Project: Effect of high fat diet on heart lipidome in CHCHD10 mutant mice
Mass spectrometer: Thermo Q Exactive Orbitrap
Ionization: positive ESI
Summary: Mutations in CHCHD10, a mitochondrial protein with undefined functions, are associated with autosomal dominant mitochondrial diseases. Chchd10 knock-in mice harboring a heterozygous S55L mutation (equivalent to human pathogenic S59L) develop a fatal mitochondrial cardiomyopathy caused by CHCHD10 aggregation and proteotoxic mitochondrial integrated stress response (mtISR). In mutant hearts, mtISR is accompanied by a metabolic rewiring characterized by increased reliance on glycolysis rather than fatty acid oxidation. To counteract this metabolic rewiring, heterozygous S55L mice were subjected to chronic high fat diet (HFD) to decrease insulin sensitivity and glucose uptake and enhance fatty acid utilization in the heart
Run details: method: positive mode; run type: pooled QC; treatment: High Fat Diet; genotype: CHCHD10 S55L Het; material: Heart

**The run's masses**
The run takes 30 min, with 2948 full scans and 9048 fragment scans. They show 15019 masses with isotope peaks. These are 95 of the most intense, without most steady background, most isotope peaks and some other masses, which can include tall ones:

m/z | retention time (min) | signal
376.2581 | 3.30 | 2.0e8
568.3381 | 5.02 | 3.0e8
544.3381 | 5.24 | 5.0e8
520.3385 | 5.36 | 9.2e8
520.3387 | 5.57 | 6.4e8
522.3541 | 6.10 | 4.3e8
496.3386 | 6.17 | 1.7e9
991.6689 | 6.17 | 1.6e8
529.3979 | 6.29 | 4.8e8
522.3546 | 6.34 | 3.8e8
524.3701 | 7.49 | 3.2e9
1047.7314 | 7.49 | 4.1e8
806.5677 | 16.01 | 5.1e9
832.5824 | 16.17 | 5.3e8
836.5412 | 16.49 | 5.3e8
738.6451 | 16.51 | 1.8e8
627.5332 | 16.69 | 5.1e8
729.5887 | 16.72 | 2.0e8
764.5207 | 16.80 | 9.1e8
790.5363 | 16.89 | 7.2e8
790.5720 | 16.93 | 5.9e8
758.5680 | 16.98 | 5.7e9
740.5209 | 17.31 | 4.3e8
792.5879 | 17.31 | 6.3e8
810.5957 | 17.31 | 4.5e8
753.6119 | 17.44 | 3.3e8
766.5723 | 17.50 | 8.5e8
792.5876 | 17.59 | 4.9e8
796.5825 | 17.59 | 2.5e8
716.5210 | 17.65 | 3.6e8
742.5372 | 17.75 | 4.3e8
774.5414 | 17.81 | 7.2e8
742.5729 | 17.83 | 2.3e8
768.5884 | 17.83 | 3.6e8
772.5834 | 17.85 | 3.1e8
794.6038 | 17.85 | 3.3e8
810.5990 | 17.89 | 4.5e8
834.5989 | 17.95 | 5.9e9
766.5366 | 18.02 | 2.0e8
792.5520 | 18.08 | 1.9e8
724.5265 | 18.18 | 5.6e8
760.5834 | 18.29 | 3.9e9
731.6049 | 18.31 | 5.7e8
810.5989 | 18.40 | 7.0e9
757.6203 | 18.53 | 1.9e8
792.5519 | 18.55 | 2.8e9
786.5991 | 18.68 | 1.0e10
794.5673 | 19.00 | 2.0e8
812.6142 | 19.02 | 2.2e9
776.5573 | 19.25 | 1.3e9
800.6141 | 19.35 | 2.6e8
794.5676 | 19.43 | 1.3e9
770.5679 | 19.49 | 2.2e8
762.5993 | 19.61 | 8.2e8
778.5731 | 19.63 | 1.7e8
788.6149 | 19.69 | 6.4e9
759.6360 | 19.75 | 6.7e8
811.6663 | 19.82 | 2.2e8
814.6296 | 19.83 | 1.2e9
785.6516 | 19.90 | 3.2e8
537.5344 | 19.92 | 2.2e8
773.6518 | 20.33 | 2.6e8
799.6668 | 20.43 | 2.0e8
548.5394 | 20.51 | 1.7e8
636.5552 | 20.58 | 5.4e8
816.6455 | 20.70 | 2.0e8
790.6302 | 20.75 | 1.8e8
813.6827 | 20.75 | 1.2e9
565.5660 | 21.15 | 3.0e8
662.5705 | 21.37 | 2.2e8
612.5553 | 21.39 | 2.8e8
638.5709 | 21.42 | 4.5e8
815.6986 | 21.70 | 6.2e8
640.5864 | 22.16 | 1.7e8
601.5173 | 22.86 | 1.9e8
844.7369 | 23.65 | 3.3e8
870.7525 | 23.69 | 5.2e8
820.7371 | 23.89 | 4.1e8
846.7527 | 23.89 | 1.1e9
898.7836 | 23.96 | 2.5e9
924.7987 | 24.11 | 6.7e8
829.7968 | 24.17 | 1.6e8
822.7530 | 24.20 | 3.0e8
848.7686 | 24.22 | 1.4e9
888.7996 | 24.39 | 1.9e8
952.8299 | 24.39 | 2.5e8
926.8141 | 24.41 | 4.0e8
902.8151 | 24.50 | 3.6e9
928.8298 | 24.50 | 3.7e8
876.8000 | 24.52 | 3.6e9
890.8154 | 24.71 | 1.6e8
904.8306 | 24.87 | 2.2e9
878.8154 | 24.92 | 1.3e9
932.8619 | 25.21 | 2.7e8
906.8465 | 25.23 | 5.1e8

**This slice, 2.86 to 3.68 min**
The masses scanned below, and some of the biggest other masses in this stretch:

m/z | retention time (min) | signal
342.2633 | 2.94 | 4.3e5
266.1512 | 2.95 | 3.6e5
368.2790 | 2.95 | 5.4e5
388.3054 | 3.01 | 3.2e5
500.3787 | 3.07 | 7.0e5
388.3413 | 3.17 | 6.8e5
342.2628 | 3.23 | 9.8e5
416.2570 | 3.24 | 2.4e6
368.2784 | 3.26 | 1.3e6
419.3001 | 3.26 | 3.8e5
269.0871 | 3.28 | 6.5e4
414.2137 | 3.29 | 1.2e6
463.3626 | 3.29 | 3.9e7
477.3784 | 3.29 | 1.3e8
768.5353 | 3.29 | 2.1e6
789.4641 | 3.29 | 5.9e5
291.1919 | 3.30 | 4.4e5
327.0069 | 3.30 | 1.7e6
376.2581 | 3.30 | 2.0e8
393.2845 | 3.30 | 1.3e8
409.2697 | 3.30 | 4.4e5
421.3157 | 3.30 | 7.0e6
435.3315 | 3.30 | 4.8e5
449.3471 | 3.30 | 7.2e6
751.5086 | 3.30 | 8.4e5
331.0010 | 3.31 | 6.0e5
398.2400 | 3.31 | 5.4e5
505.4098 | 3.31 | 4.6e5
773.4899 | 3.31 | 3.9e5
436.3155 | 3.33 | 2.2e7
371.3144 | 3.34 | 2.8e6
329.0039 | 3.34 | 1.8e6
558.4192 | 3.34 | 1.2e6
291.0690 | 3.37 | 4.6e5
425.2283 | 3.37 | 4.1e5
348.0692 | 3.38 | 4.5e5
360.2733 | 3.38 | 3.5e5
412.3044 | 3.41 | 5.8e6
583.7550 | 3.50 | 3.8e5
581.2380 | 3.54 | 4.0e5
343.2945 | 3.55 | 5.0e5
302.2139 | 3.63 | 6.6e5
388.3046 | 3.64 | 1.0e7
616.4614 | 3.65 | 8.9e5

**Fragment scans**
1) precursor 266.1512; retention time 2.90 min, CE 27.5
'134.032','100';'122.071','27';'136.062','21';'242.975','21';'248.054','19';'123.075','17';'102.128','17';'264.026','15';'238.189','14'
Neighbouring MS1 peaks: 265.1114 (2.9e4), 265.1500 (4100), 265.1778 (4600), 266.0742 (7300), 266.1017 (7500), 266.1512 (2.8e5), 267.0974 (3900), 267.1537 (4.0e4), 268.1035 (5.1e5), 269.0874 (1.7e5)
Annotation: Fragments with one fitting formula: 122.071 C6H8N3+, 102.128 C6H16N+. No confident formula. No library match.

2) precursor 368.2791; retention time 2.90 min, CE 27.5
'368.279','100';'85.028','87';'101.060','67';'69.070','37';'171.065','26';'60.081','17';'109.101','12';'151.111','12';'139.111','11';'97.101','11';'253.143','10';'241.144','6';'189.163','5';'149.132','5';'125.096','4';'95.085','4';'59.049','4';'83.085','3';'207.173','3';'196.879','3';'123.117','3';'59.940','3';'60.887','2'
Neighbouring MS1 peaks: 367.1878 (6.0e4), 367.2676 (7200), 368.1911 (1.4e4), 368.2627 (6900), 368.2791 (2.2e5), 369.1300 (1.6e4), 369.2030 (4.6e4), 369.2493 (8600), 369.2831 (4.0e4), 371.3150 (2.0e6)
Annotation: The ion is C21H38NO4+.
Peak assignments:
  59.049 C3H7O+
  60.081 C3H10N+
  69.070 C5H9+
  85.028 C4H5O2+
  95.085 C7H11+
  97.101 C7H13+
  101.060 C5H9O2+
  109.101 C8H13+
  125.096 C8H13O+
  139.111 C9H15O+
  149.132 C11H17+
  151.111 C10H15O+
  171.065 C8H11O4+
  189.163 C14H21+
  241.144 C13H21O4+
  253.143 C14H21O4+
  368.279 C21H38NO4+ precursor

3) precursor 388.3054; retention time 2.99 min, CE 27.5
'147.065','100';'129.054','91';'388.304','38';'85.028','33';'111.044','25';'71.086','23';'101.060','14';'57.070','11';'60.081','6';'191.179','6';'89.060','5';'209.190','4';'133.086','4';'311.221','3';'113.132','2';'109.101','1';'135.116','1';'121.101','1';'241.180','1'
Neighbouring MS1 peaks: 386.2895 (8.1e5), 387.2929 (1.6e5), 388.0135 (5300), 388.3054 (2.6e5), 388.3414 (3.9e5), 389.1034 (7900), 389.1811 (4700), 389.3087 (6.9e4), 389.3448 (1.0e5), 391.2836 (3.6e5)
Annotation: The ion is C21H42NO5+.
Peak assignments:
  57.070 C4H9+
  60.081 C3H10N+
  71.086 C5H11+
  85.028 C4H5O2+
  101.060 C5H9O2+
  111.044 C6H7O2+
  129.054 C6H9O3+
  147.065 C6H11O4+
  191.179 C14H23+
  209.190 C14H25O+
  388.304 C21H42NO5+ precursor

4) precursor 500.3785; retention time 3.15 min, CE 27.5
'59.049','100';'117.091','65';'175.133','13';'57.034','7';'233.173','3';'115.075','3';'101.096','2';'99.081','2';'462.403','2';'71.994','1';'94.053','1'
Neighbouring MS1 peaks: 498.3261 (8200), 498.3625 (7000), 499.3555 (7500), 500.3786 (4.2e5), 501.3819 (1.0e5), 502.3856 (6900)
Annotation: Likely PPG (8), CC(O)COC(C)COC(C)COC(C)COC(C)COC(C)COC(C)COC(C)CO (C24H50O9, [M+NH4]+). Class: Organooxygen compounds.
Chance of each structure for C24H50O9 [M+NH4]+:
  PPG (8), CC(O)COC(C)COC(C)COC(C)COC(C)COC(C)COC(C)COC(C)CO, p=72%
  CC(O)COC(C)COC(C)COC(C)COCC(C)OCC(C)OCC(C)OCC(C)O, p=6%
  none of these, p=22%
Peak assignments:
  57.034 C3H5O+
  59.049 C3H7O+
  117.091 C6H13O2+
  175.133 C9H19O3+

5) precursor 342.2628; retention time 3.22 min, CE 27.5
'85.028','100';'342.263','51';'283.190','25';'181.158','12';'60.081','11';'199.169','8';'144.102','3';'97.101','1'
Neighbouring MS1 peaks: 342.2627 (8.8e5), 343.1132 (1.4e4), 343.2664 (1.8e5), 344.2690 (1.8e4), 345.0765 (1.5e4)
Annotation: Fragments are those of a acylcarnitine. Mass fits CAR 12:1, C19H35NO4, as [M+H]+. Double-bond position and branching are not determined.
Peak assignments:
  60.081 C3H10N+
  85.028 C4H5O2+
  181.158 C12H21O+
  199.169 C12H23O2+
  283.190 C16H27O4+ (C3H9N lost)
  342.263 C19H36NO4+ precursor

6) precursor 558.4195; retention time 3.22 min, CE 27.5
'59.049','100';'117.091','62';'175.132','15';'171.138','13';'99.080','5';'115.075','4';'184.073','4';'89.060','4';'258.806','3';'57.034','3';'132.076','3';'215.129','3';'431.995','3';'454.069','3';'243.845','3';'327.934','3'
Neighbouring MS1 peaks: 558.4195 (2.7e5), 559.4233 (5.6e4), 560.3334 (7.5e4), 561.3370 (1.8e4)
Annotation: PPG (9), CC(O)COC(C)COC(C)COC(C)COC(C)COC(C)COC(C)COC(C)COC(C)CO; C27H56O10, [M+NH4]+. No standard was run. Class: Organooxygen compounds.
Chance of each structure for C27H56O10 [M+NH4]+:
  PPG (9), CC(O)COC(C)COC(C)COC(C)COC(C)COC(C)COC(C)COC(C)COC(C)CO, p=95%
  none of these, p=5%
Peak assignments:
  59.049 C3H7O+
  89.060 C4H9O2+ (*COC(C)CO)
  99.080 C6H11O+
  115.075 C6H11O2+
  117.091 C6H13O2+
  171.138 C10H19O2+
  175.132 C9H19O3+

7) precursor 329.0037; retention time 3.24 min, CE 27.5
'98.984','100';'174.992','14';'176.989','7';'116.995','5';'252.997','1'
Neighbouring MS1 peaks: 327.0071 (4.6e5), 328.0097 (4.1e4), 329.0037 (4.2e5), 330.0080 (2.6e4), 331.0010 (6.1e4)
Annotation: C10H14KN2O4S2+; most likely C10H14N2O4S2 as [M+K]+. No structure assigned. Class: Benzene and substituted derivatives.
Peak assignments:
  98.984 C2H4KO2+
  116.995 C2H6KO3+
  176.989 C6H6KN2S+

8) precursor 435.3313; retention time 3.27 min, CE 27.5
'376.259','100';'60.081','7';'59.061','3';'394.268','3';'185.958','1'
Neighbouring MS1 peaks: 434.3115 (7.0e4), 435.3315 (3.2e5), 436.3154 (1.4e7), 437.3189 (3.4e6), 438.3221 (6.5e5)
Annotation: Neutral losses: C3H9N to 376.259. Fragments with one fitting formula: 60.081 C3H10N+. Ranked ion formulas (unconfirmed): C24H43N4O3+, score 0.29. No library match.

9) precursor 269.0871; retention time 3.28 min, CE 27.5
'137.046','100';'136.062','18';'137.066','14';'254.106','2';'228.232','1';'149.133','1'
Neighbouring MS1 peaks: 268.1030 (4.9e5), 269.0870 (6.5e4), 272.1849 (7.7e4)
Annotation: [M+H]+ of C10H12N4O5; probably Inosine, O=c1nc[nH]c2c1ncn2C1OC(CO)C(O)C1O or a near isomer. Class: Purine nucleosides.
Chance of each structure for C10H12N4O5 [M+H]+:
  Inosine, O=c1nc[nH]c2c1ncn2C1OC(CO)C(O)C1O, p=39%
  Allopurinol riboside, OCC1OC(n2ncc3c(O)ncnc32)C(O)C1O, p=12%
  none of these, p=49%
Peak assignments:
  137.046 C5H5N4O+

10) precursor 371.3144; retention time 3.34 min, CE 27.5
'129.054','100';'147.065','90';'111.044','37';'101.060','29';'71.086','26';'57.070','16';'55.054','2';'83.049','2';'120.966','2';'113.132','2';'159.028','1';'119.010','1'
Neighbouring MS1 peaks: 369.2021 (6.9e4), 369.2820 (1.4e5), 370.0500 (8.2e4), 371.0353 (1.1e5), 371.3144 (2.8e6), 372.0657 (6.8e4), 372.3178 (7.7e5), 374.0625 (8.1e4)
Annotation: Di(2-ethylhexyl) adipate, C22H42O4, [M+H]+, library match (level 2). SMILES CCCCC(CC)COC(=O)CCCCC(=O)OCC(CC)CCCC. (Lipids and lipid-like molecules > Fatty Acyls).
Peak assignments:
  55.054 C4H7+
  57.070 C4H9+ (*CCCC)
  71.086 C5H11+
  101.060 C5H9O2+
  111.044 C6H7O2+
  129.054 C6H9O3+
  147.065 C6H11O4+

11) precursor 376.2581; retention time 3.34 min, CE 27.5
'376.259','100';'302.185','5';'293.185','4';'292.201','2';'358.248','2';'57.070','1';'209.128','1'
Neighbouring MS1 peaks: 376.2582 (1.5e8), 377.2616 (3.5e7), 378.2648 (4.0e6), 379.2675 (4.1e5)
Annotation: The ion is C21H34N3O3+. Class: Benzene and substituted derivatives.
Peak assignments:
  57.070 C4H9+
  209.128 C11H17N2O2+
  292.201 C16H26N3O2+ (C5H8O lost)
  293.185 C16H25N2O3+ (C5H9N lost)
  302.185 C17H24N3O2+ (C4H10O lost)
  358.248 C21H32N3O2+ (H2O lost)
  376.259 C21H34N3O3+ precursor

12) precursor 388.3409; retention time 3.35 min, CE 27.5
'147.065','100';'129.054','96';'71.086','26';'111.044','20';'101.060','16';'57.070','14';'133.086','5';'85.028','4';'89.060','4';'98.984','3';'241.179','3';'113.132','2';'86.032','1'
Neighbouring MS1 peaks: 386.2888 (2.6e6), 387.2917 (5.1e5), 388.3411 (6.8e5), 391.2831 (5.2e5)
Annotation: The ion is C22H46NO4+. Class: Fatty Acyls.
Peak assignments:
  57.070 C4H9+
  71.086 C5H11+
  85.028 C4H5O2+
  101.060 C5H9O2+
  111.044 C6H7O2+
  129.054 C6H9O3+
  147.065 C6H11O4+

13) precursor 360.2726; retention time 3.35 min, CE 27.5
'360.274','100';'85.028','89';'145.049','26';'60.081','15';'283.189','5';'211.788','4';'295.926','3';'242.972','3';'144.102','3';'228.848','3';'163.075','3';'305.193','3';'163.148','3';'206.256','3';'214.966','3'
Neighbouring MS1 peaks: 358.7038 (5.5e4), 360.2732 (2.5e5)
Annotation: Fragments are those of a acylcarnitine. Mass fits CAR 12:0;O, C19H37NO5, as [M+H]+. Only the carbons, unsaturation and extra oxygens of the chain are known.
Peak assignments:
  60.081 C3H10N+
  85.028 C4H5O2+
  145.049 C6H9O4+
  360.274 C19H38NO5+ precursor

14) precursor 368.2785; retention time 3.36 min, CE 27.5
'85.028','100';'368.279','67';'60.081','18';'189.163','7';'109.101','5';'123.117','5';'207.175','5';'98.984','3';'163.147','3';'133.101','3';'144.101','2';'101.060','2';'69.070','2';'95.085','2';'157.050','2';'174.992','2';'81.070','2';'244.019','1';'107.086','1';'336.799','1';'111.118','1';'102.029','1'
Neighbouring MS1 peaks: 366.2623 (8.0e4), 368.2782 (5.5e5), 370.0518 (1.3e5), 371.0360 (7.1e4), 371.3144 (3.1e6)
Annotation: The ion is C21H38NO4+. Class: Fatty Acyls.
Peak assignments:
  60.081 C3H10N+
  85.028 C4H5O2+
  109.101 C8H13+
  123.117 C9H15+
  189.163 C14H21+
  207.175 C14H23O+
  368.279 C21H38NO4+ precursor

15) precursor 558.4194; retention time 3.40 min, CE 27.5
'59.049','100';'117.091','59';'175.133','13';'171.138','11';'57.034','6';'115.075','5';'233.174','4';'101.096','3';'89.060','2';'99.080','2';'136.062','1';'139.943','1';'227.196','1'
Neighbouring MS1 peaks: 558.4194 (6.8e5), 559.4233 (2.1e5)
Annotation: PPG (9), CC(O)COC(C)COC(C)COC(C)COC(C)COC(C)COC(C)COC(C)COC(C)CO; C27H56O10, [M+NH4]+. No standard was run. Class: Organooxygen compounds.
Chance of each structure for C27H56O10 [M+NH4]+:
  PPG (9), CC(O)COC(C)COC(C)COC(C)COC(C)COC(C)COC(C)COC(C)COC(C)CO, p=97%
  none of these, p=3%
Peak assignments:
  57.034 C3H5O+
  59.049 C3H7O+
  115.075 C6H11O2+
  117.091 C6H13O2+
  171.138 C10H19O2+
  175.133 C9H19O3+
  233.174 C12H25O4+

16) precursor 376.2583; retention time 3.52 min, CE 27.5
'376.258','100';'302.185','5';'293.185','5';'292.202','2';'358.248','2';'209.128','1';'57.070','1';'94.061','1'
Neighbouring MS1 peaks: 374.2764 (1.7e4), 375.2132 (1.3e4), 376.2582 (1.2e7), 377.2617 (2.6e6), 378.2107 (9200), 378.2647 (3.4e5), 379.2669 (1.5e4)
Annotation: The ion is C21H34N3O3+. Class: Benzene and substituted derivatives.
Peak assignments:
  57.070 C4H9+
  209.128 C11H17N2O2+
  292.202 C16H26N3O2+ (C5H8O lost)
  293.185 C16H25N2O3+ (C5H9N lost)
  302.185 C17H24N3O2+ (C4H10O lost)
  358.248 C21H32N3O2+ (H2O lost)
  376.258 C21H34N3O3+ precursor

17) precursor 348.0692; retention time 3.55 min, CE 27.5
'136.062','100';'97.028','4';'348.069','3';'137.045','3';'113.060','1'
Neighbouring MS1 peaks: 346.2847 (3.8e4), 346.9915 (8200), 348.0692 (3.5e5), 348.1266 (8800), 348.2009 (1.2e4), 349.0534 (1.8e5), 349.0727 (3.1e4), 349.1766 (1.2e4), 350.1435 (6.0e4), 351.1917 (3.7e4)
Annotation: Tentatively adenosine 5'-monophosphate, Nc1ncnc2c1ncn2C1OC(COP(=O)(O)O)C(O)C1O (C10H14N5O7P, [M+H]+). Class: Purine nucleotides.
Chance of each structure for C10H14N5O7P [M+H]+:
  adenosine 5'-monophosphate, Nc1ncnc2c1ncn2C1OC(COP(=O)(O)O)C(O)C1O, p=58%
  3'-AMP, Nc1ncnc2c1ncn2C1OC(CO)C(OP(=O)(O)O)C1O, p=3%
  none of these, p=39%
Peak assignments:
  97.028 C5H5O2+
  136.062 C5H6N5+
  348.069 C10H15N5O7P+ precursor

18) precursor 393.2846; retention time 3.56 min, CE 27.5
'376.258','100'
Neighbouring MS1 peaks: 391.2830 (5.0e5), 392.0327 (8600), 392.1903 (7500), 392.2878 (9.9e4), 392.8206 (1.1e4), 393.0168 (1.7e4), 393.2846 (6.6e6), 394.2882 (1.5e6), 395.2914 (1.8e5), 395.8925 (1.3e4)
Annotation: This mass peaks at the same time as that of scan 11, and together they fit one molecule, C21H33N3O3, as [M+H]+ there and [M+NH4]+ here. The ion is then C21H37N4O3+.
Peak assignments:
  376.258 C21H34N3O3+ (NH3 lost)

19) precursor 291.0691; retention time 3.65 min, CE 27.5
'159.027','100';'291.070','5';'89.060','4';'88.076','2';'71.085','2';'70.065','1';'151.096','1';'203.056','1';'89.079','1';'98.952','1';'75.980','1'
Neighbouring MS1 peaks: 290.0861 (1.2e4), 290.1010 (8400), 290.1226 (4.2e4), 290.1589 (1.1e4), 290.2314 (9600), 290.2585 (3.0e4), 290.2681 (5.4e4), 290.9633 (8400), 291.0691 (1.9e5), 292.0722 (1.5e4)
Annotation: [M+Na]+ of C10H12N4O5; a weak lead is Inosine, O=c1nc[nH]c2c1ncn2C1OC(CO)C(O)C1O or something close to it.
Chance of each structure for C10H12N4O5 [M+Na]+:
  Inosine, O=c1nc[nH]c2c1ncn2C1OC(CO)C(O)C1O, p=49%
  none of these, p=51%
Peak assignments:
  89.060 C4H9O2+
  159.027 C5H4N4NaO+
  291.070 C10H12N4NaO5+ precursor

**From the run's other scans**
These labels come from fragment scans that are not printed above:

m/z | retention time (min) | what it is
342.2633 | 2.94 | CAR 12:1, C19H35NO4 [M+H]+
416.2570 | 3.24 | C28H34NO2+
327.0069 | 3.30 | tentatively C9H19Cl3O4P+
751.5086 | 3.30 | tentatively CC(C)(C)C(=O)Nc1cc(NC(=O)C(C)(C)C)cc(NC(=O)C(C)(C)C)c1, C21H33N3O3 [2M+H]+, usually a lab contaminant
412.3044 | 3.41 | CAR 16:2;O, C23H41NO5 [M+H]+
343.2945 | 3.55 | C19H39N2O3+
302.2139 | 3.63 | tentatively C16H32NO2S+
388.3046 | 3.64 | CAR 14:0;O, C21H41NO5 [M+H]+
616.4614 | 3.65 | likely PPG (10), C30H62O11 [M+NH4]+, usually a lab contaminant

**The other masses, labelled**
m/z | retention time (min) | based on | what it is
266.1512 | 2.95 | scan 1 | unknown
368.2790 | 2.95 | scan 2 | C21H38NO4+
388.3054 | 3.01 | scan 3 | C21H42NO5+
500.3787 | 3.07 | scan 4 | likely PPG (8), C24H50O9 [M+NH4]+, usually a lab contaminant
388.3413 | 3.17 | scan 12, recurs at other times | C22H46NO4+ (perhaps background, or a peak's tail)
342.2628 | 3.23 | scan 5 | CAR 12:1, C19H35NO4 [M+H]+
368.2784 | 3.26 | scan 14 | C21H38NO4+
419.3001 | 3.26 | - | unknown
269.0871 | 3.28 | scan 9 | likely Inosine or an isomer, C10H12N4O5 [M+H]+
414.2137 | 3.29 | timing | probably [M+K]+ of the molecule that gives 751.5086 (C21H33N3O3), usually a lab contaminant
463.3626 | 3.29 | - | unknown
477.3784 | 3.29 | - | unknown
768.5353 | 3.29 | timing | probably [2M+NH4]+ of the molecule that gives 751.5086 (C21H33N3O3), usually a lab contaminant
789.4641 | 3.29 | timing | probably [2M+K]+ of the molecule that gives 751.5086 (C21H33N3O3), usually a lab contaminant
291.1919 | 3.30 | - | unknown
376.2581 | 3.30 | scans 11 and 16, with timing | probably [M+H]+ of the molecule that gives 751.5086 (C21H33N3O3), usually a lab contaminant
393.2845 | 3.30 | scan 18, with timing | probably [M+NH4]+ of the molecule that gives 751.5086 (C21H33N3O3), usually a lab contaminant
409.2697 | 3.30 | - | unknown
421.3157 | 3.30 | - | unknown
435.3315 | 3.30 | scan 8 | unknown
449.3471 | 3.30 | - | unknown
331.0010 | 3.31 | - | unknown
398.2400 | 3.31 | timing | probably [M+Na]+ of the molecule that gives 751.5086 (C21H33N3O3), usually a lab contaminant
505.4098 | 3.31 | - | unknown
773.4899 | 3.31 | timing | probably [2M+Na]+ of the molecule that gives 751.5086 (C21H33N3O3), usually a lab contaminant
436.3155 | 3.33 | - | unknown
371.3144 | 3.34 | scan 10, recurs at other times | putatively Di(2-ethylhexyl) adipate, C22H42O4 [M+H]+, usually a lab contaminant (perhaps background, or a peak's tail)
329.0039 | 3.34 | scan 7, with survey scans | probably an isotope peak of 327.0069, and not the ion that its scan alone suggests
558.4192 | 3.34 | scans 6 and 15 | PPG (9), C27H56O10 [M+NH4]+, usually a lab contaminant
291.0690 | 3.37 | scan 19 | tentatively Inosine or an isomer, C10H12N4O5 [M+Na]+
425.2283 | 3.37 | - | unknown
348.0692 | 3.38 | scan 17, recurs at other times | tentatively adenosine 5'-monophosphate, C10H14N5O7P [M+H]+ (perhaps background, or a peak's tail)
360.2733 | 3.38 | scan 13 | CAR 12:0;O, C19H37NO5 [M+H]+
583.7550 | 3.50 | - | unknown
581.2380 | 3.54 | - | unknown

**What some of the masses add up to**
- At 3.30 min, 8 masses probably come from one molecule, tentatively CC(C)(C)C(=O)Nc1cc(NC(=O)C(C)(C)C)cc(NC(=O)C(C)(C)C)c1 (C21H33N3O3), usually a lab contaminant: 751.5086 [2M+H]+, 376.2581 [M+H]+, 398.2400 [M+Na]+, 393.2845 [M+NH4]+, 414.2137 [M+K]+, 773.4899 [2M+Na]+, 768.5353 [2M+NH4]+ and 789.4641 [2M+K]+.